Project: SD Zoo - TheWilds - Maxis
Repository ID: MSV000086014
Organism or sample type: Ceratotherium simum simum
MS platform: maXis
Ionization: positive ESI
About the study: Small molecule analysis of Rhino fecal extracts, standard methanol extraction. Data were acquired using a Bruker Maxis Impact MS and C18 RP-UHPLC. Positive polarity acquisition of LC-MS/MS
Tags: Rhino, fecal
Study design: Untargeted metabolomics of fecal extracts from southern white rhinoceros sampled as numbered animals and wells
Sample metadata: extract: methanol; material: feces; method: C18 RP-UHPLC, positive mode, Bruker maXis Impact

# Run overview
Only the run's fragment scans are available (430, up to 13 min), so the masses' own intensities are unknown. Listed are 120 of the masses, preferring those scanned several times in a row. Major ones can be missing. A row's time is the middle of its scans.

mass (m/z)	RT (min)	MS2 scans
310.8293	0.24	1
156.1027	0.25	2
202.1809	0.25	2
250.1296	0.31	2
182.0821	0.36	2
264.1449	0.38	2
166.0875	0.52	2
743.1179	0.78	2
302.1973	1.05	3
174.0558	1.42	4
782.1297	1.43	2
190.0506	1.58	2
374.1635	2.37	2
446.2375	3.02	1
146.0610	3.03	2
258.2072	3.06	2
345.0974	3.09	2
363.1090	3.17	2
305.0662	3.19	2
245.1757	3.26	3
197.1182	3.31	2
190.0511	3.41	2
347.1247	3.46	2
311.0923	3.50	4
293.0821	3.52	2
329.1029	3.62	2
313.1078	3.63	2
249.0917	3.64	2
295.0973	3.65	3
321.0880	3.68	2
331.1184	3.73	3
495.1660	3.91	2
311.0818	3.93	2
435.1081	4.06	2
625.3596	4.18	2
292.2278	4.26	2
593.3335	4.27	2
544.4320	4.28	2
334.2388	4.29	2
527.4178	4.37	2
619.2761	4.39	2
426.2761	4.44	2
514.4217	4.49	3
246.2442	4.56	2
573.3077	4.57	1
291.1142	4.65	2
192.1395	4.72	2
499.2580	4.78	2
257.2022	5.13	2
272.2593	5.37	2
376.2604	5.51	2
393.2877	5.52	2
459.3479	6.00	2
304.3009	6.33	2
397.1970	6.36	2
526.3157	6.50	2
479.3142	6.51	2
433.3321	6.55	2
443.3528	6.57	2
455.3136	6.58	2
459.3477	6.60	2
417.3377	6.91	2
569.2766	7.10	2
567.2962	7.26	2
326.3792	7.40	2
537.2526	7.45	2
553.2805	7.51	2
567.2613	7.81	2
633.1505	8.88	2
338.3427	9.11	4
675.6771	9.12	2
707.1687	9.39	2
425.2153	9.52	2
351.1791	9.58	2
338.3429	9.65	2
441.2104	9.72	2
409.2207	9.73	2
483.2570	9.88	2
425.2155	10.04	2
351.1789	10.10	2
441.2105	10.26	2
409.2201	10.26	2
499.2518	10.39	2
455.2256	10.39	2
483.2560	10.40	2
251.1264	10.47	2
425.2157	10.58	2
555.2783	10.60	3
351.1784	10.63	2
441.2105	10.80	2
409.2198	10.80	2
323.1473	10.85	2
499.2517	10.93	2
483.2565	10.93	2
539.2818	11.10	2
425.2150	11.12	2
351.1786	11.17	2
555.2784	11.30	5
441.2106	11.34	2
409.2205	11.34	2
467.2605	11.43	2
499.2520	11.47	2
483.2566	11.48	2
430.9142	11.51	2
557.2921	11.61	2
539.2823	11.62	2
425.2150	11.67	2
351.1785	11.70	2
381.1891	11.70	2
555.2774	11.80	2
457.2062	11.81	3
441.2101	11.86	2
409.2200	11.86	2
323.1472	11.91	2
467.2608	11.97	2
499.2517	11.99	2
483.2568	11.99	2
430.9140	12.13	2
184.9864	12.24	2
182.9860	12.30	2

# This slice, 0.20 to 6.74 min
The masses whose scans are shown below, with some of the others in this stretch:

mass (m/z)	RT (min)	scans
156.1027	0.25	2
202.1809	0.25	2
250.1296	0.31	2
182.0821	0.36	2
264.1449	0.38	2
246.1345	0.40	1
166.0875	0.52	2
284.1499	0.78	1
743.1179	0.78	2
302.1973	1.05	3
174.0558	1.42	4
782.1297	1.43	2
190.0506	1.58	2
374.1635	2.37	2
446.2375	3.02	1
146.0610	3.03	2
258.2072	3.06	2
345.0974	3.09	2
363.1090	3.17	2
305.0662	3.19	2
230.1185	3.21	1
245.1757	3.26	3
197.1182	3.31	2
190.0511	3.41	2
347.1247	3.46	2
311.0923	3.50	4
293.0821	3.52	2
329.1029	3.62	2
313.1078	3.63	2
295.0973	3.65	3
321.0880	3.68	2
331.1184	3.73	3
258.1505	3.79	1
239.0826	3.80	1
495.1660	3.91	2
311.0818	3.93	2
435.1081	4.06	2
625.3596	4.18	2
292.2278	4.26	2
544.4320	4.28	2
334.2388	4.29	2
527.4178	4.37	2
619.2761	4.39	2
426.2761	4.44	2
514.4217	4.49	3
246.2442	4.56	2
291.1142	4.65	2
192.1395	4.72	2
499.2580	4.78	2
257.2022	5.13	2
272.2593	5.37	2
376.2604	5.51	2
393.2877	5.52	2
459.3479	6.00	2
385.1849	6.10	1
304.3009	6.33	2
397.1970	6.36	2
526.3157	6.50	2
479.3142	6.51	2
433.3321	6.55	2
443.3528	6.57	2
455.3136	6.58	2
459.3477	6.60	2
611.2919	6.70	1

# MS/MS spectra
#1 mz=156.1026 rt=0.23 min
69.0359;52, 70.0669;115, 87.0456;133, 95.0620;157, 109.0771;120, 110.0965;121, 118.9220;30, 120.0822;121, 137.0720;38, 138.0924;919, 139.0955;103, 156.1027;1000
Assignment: Fragments: 138.0924 C8H12NO+, 120.0822 C8H10N+, 110.0965 C7H12N+, 87.0456 C4H7O2+, 70.0669 C4H8N+. Ion C8H14NO2+, likely [M+H]+ of C8H13NO2; structure open.
Structure candidates for C8H13NO2 [M+H]+, most likely first: Laburninic acid, O=C(O)C1CCN2CCCC12: 32%; something else: 68%

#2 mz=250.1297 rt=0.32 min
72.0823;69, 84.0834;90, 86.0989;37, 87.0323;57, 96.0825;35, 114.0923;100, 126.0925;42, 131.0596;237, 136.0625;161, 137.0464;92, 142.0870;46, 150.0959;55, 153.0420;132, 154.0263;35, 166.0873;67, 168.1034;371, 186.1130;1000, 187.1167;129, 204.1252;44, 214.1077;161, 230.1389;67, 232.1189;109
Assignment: Fragments: 214.1077 C10H16NO4+, 186.1130 C9H16NO3+, 168.1034 C9H14NO2+. Ion C10H20NO6+, likely [M+H]+ of C10H19NO6; structure open. Likely class: Carboxylic acids and derivatives.
Structure candidates for C10H19NO6 [M+H]+, most likely first: CC(C)C(NCC(=O)C(O)C(O)CO)C(=O)O: 30%; O=C(O)CCCCNCC1(O)OCC(O)C1O: 8%; something else: 62%

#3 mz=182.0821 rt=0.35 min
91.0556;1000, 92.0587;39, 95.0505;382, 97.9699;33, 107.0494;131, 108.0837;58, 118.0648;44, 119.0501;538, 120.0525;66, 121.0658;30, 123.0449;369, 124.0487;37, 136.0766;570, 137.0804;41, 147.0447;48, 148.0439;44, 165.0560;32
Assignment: Fragments: 136.0766 C8H10NO+, 119.0501 C8H7O+, 95.0505 C6H7O+, 91.0556 C7H7+. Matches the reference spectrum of Tyrosine. Formula C9H11NO3, ion [M+H]+, structure NC(Cc1ccc(O)cc1)C(=O)O. Belongs to Carboxylic acids and derivatives.

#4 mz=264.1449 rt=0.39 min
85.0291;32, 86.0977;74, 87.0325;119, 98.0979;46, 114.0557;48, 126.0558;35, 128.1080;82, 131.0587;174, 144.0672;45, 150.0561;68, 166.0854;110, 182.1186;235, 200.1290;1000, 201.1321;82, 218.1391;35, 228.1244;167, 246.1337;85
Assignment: Peaks explained: 246.1337 C11H20NO5+, 228.1244 C11H18NO4+, 200.1290 C10H18NO3+, 182.1186 C10H16NO2+, 128.1080 C7H14NO+, 86.0977 C5H12N+. Ion C11H22NO6+, likely [M+H]+ of C11H21NO6; structure open. Likely class: Carboxylic acids and derivatives.
Structure candidates for C11H21NO6 [M+H]+, most likely first: CC(C)CC(NCC(=O)C(O)C(O)CO)C(=O)O: 19%; CC(C)CC(NCC1(O)OCC(O)C1O)C(=O)O (in silico): 16%; something else: 65%

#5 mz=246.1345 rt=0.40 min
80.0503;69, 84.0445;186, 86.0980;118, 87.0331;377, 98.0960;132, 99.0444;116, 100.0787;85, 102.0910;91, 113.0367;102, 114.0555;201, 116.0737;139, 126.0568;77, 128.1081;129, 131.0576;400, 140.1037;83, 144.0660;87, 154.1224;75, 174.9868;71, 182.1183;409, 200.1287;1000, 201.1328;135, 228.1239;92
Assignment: Appears at about the same time as scan 4, and the two masses fit one molecule, C11H21NO6, as [M+H]+ there and [M+H-H2O]+ here. So this ion is probably C11H20NO5+.
Structure candidates for C11H19NO5 [M+H]+, most likely first: CC(C)CC(C(=O)O)N1CC(O)CC1C(=O)O: 11%; something else: 89%

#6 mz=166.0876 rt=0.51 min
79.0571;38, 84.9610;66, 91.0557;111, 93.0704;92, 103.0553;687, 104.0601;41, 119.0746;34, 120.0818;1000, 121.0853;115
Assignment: The precursor loses CH2O2 (formic acid (or H2O + CO)) to 120.0818. Characteristic ions: 120.0818 phenylalanine immonium. [M+H]+ of Phenylalanine (C9H11NO2); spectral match. NC(Cc1ccccc1)C(=O)O. (Organic acids and derivatives / Carboxylic acids and derivatives)

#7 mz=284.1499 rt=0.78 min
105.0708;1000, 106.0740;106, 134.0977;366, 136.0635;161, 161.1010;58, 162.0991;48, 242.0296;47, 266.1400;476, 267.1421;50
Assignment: Fragment formulas: 266.1400 C14H20NO4+, 134.0977 C9H12N+, 105.0708 C8H9+. Ion C14H22NO5+, likely [M+H]+ of C14H21NO5; structure open.

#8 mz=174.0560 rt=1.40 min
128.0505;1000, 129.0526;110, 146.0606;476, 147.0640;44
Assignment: Fragment formulas: 146.0606 C9H8NO+, 128.0505 C9H6N+. The ion is C10H8NO2+. Likely class: Indoles and derivatives.

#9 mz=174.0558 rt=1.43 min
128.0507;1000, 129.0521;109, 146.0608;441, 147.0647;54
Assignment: Assigned ions: 146.0608 C9H8NO+, 128.0507 C9H6N+. The ion is C10H8NO2+. Likely class: Indoles and derivatives.

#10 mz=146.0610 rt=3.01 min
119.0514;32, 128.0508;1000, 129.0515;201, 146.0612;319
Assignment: The ion is C9H8NO+. Likely class: Isoquinolines and derivatives.

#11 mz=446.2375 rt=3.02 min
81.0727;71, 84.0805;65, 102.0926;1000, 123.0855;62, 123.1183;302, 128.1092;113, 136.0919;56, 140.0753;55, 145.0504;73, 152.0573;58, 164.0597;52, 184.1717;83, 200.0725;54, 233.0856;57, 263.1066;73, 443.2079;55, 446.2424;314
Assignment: Best ion formula, uncertain: C21H36NO9+.
Structure candidates for C21H35NO9 [M+H]+, most likely first: CC1(C)CC(OC(=O)CCC(=O)OCCOC(=O)CCC(=O)O)CC(C)(C)N1CCO (in silico): 21%; something else: 79%

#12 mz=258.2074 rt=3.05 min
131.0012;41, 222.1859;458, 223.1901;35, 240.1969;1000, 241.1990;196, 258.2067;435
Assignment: Fragment formulas: 240.1969 C14H26NO2+, 222.1859 C14H24NO+. Ion C14H28NO3+, likely [M+H]+ of C14H27NO3; structure open.
Structure candidates for C14H27NO3 [M+H]+, most likely first: CC1NC(CCCCCCCC(=O)O)CCC1O: 21%; something else: 79%

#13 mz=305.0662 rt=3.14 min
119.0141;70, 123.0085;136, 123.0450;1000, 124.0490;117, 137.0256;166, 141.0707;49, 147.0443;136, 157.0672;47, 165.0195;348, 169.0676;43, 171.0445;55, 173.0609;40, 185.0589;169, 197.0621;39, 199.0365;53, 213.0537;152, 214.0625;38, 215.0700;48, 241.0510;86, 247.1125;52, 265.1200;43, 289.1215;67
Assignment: Fragment formulas: 165.0195 C8H5O4+, 137.0256 C7H5O3+. Ion C15H13O7+, likely [M+H]+ of C15H12O7; structure open.

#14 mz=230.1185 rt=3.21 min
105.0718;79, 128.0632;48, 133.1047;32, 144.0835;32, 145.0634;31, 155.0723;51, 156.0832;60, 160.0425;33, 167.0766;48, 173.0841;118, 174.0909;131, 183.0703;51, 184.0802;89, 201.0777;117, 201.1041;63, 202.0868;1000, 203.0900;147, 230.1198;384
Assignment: Ion C14H16NO2+, likely [M+H]+ of C14H15NO2; structure open.

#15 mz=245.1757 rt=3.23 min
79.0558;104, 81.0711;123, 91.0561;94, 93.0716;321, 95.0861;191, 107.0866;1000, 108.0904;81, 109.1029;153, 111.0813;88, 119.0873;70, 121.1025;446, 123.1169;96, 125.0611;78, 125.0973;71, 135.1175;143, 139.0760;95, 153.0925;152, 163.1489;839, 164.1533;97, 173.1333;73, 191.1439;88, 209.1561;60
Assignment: Peaks explained: 163.1489 C12H19+, 121.1025 C9H13+, 107.0866 C8H11+. Ion C13H25O4+, likely [M+H]+ of C13H24O4; structure open. Likely class: Prenol lipids.

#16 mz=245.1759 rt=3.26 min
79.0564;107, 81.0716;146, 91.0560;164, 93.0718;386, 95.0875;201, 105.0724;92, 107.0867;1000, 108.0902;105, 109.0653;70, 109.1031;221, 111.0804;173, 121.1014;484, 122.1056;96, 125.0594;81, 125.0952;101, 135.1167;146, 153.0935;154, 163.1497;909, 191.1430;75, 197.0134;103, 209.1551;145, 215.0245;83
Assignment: Fragment formulas: 163.1497 C12H19+, 107.0867 C8H11+. Ion C13H25O4+, likely [M+H]+ of C13H24O4; structure open.

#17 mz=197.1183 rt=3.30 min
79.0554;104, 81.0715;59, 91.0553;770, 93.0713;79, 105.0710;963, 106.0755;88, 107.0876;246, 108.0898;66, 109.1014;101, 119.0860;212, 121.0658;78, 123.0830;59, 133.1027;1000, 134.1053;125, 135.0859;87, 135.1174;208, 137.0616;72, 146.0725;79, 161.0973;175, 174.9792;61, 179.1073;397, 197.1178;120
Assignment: Assigned product ions: 133.1027 C10H13+, 105.0710 C8H9+. Level 3: C11H16O3 | [M+H]+ | Loliolide or isomer | CC1(C)CC(O)CC2(C)OC(=O)C=C12. Compound class: Benzofurans.

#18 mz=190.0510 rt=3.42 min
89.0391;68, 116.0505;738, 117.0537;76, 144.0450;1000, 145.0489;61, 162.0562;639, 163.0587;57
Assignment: Fragment formulas: 162.0562 C9H8NO2+, 144.0450 C9H6NO+, 116.0505 C8H6N+, 89.0391 C7H5+. Neutral formula C10H7NO3 ([M+H]+); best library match Kynurenic acid, SMILES c1cccc2[nH]c(C(=O)O)cc(=O)c12. Class: Organoheterocyclic compounds > Quinolines and derivatives.

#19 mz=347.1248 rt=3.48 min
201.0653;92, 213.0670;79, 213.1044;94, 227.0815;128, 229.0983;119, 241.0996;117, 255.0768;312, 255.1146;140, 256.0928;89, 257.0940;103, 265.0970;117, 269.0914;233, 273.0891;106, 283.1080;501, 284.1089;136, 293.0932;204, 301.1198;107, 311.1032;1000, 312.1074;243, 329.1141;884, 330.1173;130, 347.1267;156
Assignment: Assigned ions: 329.1141 C17H17N2O5+, 311.1032 C17H15N2O4+. Ion C17H19N2O6+, likely [M+H]+ of C17H18N2O6; structure open.

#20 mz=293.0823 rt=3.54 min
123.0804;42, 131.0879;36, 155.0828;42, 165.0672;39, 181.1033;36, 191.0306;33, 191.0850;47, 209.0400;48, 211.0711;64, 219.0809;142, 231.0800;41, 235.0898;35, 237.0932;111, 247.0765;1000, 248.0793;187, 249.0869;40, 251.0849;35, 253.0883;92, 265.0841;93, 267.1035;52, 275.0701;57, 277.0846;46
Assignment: Assigned ions: 275.0701 C18H11O3+, 247.0765 C17H11O2+, 237.0932 C16H13O2+, 231.0800 C17H11O+, 219.0809 C16H11O+, 191.0850 C15H11+. The ion is C18H13O4+.
Structure candidates for C18H12O4 [M+H]+, most likely first: 2,3-bis(4-hydroxyphenyl)cyclohexa-2,5-diene-1,4-dione, O=C1C=CC(=O)C(c2ccc(O)cc2)=C1c1ccc(O)cc1: 6%; 4,5,9-trihydroxy-2-methylbenzo[b]fluoren-10-one, Cc1cc(O)c2c(c1)C=C1C(=O)c3c(O)cccc3C(O)=C12: 4%; something else: 90%

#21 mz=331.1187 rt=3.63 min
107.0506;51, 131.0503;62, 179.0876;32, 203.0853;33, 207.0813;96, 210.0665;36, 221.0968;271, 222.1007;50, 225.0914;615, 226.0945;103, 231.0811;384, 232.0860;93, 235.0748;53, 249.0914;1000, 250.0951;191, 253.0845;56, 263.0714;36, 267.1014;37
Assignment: Peaks explained: 249.0914 C17H13O2+, 231.0811 C17H11O+, 225.0914 C15H13O2+, 221.0968 C16H13O+, 207.0813 C15H11O+, 131.0503 C9H7O+. Ion C18H19O6+, likely [M+H]+ of C18H18O6; structure open.

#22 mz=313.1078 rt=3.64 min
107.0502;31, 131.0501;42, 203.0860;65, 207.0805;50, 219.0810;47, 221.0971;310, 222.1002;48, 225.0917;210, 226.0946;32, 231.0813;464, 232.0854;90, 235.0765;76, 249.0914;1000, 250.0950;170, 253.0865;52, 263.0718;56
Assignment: Assigned product ions: 249.0914 C17H13O2+, 231.0813 C17H11O+. Ion C18H17O5+, likely [M+H]+ of C18H16O5; structure open.

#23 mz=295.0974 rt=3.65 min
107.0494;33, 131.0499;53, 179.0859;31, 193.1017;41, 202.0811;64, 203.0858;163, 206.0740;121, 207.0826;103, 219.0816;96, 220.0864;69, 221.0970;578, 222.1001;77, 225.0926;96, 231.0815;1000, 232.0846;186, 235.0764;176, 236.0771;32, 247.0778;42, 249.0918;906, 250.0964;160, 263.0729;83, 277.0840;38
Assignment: Appears at about the same time as scan 21, and together they fit one molecule, C18H18O6, as [M+H]+ there and [M+H-2H2O]+ here. That would make the ion C18H15O4+.

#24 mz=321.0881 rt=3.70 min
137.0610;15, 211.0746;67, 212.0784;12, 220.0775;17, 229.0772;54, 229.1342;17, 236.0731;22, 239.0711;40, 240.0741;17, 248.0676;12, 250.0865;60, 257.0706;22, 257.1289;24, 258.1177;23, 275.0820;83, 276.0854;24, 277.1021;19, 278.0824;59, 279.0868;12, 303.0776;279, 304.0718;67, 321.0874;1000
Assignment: Fragment formulas: 303.0776 C18H11N2O3+, 275.0820 C17H11N2O2+. Ion C18H13N2O4+, likely [M+H]+ of C18H12N2O4; structure open.

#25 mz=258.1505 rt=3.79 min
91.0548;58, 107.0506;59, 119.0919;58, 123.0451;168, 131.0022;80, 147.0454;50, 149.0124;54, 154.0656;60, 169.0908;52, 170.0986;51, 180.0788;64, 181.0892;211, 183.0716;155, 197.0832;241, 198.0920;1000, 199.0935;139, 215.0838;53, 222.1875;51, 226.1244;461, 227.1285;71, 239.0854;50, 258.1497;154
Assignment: Losses from the precursor: CH4O to 226.1244. Assigned ions: 226.1244 C15H16NO+, 198.0920 C13H12NO+, 170.0986 C12H12N+, 154.0656 C11H8N+, 107.0506 C7H7O+, 91.0548 C7H7+. Best ion formula, uncertain: C16H20NO2+.

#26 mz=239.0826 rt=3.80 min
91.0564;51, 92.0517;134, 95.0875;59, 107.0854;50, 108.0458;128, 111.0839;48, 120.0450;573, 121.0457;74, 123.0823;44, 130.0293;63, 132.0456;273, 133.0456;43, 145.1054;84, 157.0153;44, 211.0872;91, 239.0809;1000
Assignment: Fragments: 132.0456 C8H6NO+, 120.0450 C7H6NO+, 92.0517 C6H6N+. The ion is C14H11N2O2+.

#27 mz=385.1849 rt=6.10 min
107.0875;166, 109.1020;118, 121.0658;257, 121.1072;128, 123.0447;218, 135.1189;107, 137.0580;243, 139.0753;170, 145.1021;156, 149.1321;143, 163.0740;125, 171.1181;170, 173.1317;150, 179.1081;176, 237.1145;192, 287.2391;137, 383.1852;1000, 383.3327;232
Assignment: By mass alone: 135.1189 C10H15+, 107.0875 C8H11+.

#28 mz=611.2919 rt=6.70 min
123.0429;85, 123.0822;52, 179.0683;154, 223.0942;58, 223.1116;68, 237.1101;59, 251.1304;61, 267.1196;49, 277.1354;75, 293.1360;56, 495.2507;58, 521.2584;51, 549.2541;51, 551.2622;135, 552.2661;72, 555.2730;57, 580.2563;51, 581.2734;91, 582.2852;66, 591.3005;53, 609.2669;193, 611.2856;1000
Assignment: Losses from the precursor: CH5N to 580.2563. Best ion formula, uncertain: C35H39N4O6+. Likely class: Tetrapyrroles and derivatives. A better scan would help confirm this.
Structure candidates for C35H38N4O6 [M+H]+, most likely first: CCC1c2cc3[nH]c4c(c3C)C(=O)C(C(=O)O)c4c3nc(cc4[nH]c(cc(n2)C1C)c(C(C)=O)c4C)C(C)C3CCC(=O)OC: 6%; C=Cc1c(C)c2cc3nc(c(CC(=O)OC)c4nc(cc5[nH]c(cc1[nH]2)c(C)c5CC)C(C)=C4C(=O)O)C(CCC(=O)O)C3C: 5%; C=CC1=C(C)C(C=c2[nH]c(=Cc3[nH]c(C=C4NC(=O)C(C)=C4C=C)c(C)c3CCC(=O)OC)c(CCC(=O)OC)c2C)=NC1=O: 4%; something else: 85%

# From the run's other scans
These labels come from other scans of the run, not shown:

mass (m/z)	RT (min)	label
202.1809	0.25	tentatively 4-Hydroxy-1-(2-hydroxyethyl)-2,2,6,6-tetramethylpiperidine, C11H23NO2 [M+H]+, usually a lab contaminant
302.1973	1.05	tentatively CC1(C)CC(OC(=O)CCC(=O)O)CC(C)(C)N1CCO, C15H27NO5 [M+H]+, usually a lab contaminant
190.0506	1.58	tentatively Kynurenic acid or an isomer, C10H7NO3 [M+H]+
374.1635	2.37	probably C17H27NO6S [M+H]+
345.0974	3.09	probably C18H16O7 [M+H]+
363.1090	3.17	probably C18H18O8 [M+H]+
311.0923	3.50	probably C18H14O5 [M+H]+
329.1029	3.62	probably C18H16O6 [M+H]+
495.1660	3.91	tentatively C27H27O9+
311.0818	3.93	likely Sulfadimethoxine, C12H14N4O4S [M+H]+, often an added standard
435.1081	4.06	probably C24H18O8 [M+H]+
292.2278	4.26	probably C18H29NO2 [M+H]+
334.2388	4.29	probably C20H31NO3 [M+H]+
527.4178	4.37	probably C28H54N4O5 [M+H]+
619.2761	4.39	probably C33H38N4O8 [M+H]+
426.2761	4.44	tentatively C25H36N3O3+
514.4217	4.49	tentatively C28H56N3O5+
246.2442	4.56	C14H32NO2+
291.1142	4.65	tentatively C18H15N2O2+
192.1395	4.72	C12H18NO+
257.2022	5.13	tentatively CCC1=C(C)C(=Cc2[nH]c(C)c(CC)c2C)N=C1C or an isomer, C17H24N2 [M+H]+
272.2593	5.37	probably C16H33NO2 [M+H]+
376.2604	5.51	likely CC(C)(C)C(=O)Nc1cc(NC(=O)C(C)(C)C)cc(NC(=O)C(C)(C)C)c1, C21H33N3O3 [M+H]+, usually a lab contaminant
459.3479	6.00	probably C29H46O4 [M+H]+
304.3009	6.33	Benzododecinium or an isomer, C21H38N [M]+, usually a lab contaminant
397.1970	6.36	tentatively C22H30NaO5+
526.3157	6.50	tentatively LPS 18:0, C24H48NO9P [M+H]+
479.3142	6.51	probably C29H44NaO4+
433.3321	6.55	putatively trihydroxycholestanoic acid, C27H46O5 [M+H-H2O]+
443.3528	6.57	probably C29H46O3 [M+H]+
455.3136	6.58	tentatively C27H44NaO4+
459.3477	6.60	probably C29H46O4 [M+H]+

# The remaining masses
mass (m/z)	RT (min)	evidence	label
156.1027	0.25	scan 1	probably C8H13NO2 [M+H]+
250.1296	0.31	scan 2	probably C10H19NO6 [M+H]+
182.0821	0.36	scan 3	putatively Tyrosine, C9H11NO3 [M+H]+
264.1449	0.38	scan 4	probably C11H21NO6 [M+H]+
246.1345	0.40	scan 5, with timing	probably [M+H-H2O]+ of the molecule that gives 264.1449 (C11H21NO6)
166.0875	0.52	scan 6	putatively Phenylalanine, C9H11NO2 [M+H]+
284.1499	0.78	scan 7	probably C14H21NO5 [M+H]+
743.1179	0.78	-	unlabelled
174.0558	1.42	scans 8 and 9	C10H8NO2+
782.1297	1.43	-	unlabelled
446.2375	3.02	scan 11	tentatively C21H36NO9+
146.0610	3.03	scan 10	C9H8NO+
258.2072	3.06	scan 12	probably C14H27NO3 [M+H]+
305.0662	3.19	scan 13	probably C15H12O7 [M+H]+
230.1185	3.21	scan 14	probably C14H15NO2 [M+H]+
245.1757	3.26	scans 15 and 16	probably C13H24O4 [M+H]+
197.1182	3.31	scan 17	tentatively Loliolide or an isomer, C11H16O3 [M+H]+
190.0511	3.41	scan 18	putatively Kynurenic acid, C10H7NO3 [M+H]+
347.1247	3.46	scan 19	probably C17H18N2O6 [M+H]+
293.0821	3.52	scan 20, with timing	probably [M+H-H2O]+ of the molecule that gives 311.0923 (C18H14O5)
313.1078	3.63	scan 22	probably C18H16O5 [M+H]+
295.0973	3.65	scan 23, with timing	probably [M+H-2H2O]+ of the molecule that gives 331.1184 (C18H18O6)
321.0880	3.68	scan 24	probably C18H12N2O4 [M+H]+
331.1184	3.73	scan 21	probably C18H18O6 [M+H]+
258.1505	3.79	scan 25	tentatively C16H20NO2+
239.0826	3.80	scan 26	C14H11N2O2+
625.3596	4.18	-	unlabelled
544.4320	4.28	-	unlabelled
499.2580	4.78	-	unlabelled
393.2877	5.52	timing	probably [M+NH4]+ of the molecule that gives 376.2604 (C21H33N3O3), usually a lab contaminant
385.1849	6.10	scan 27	unlabelled
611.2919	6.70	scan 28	tentatively C35H39N4O6+

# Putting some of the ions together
- At 0.38 min, 2 masses probably come from one molecule, C11H21NO6: 264.1449 [M+H]+ and 246.1345 [M+H-H2O]+.
- At 3.50 min, 2 masses probably come from one molecule, C18H14O5: 311.0923 [M+H]+ and 293.0821 [M+H-H2O]+.
- At 3.73 min, 2 masses probably come from one molecule, C18H18O6: 331.1184 [M+H]+ and 295.0973 [M+H-2H2O]+.
- At 5.51 min, 2 masses probably come from one molecule, likely CC(C)(C)C(=O)Nc1cc(NC(=O)C(C)(C)C)cc(NC(=O)C(C)(C)C)c1 (C21H33N3O3), usually a lab contaminant: 376.2604 [M+H]+ and 393.2877 [M+NH4]+.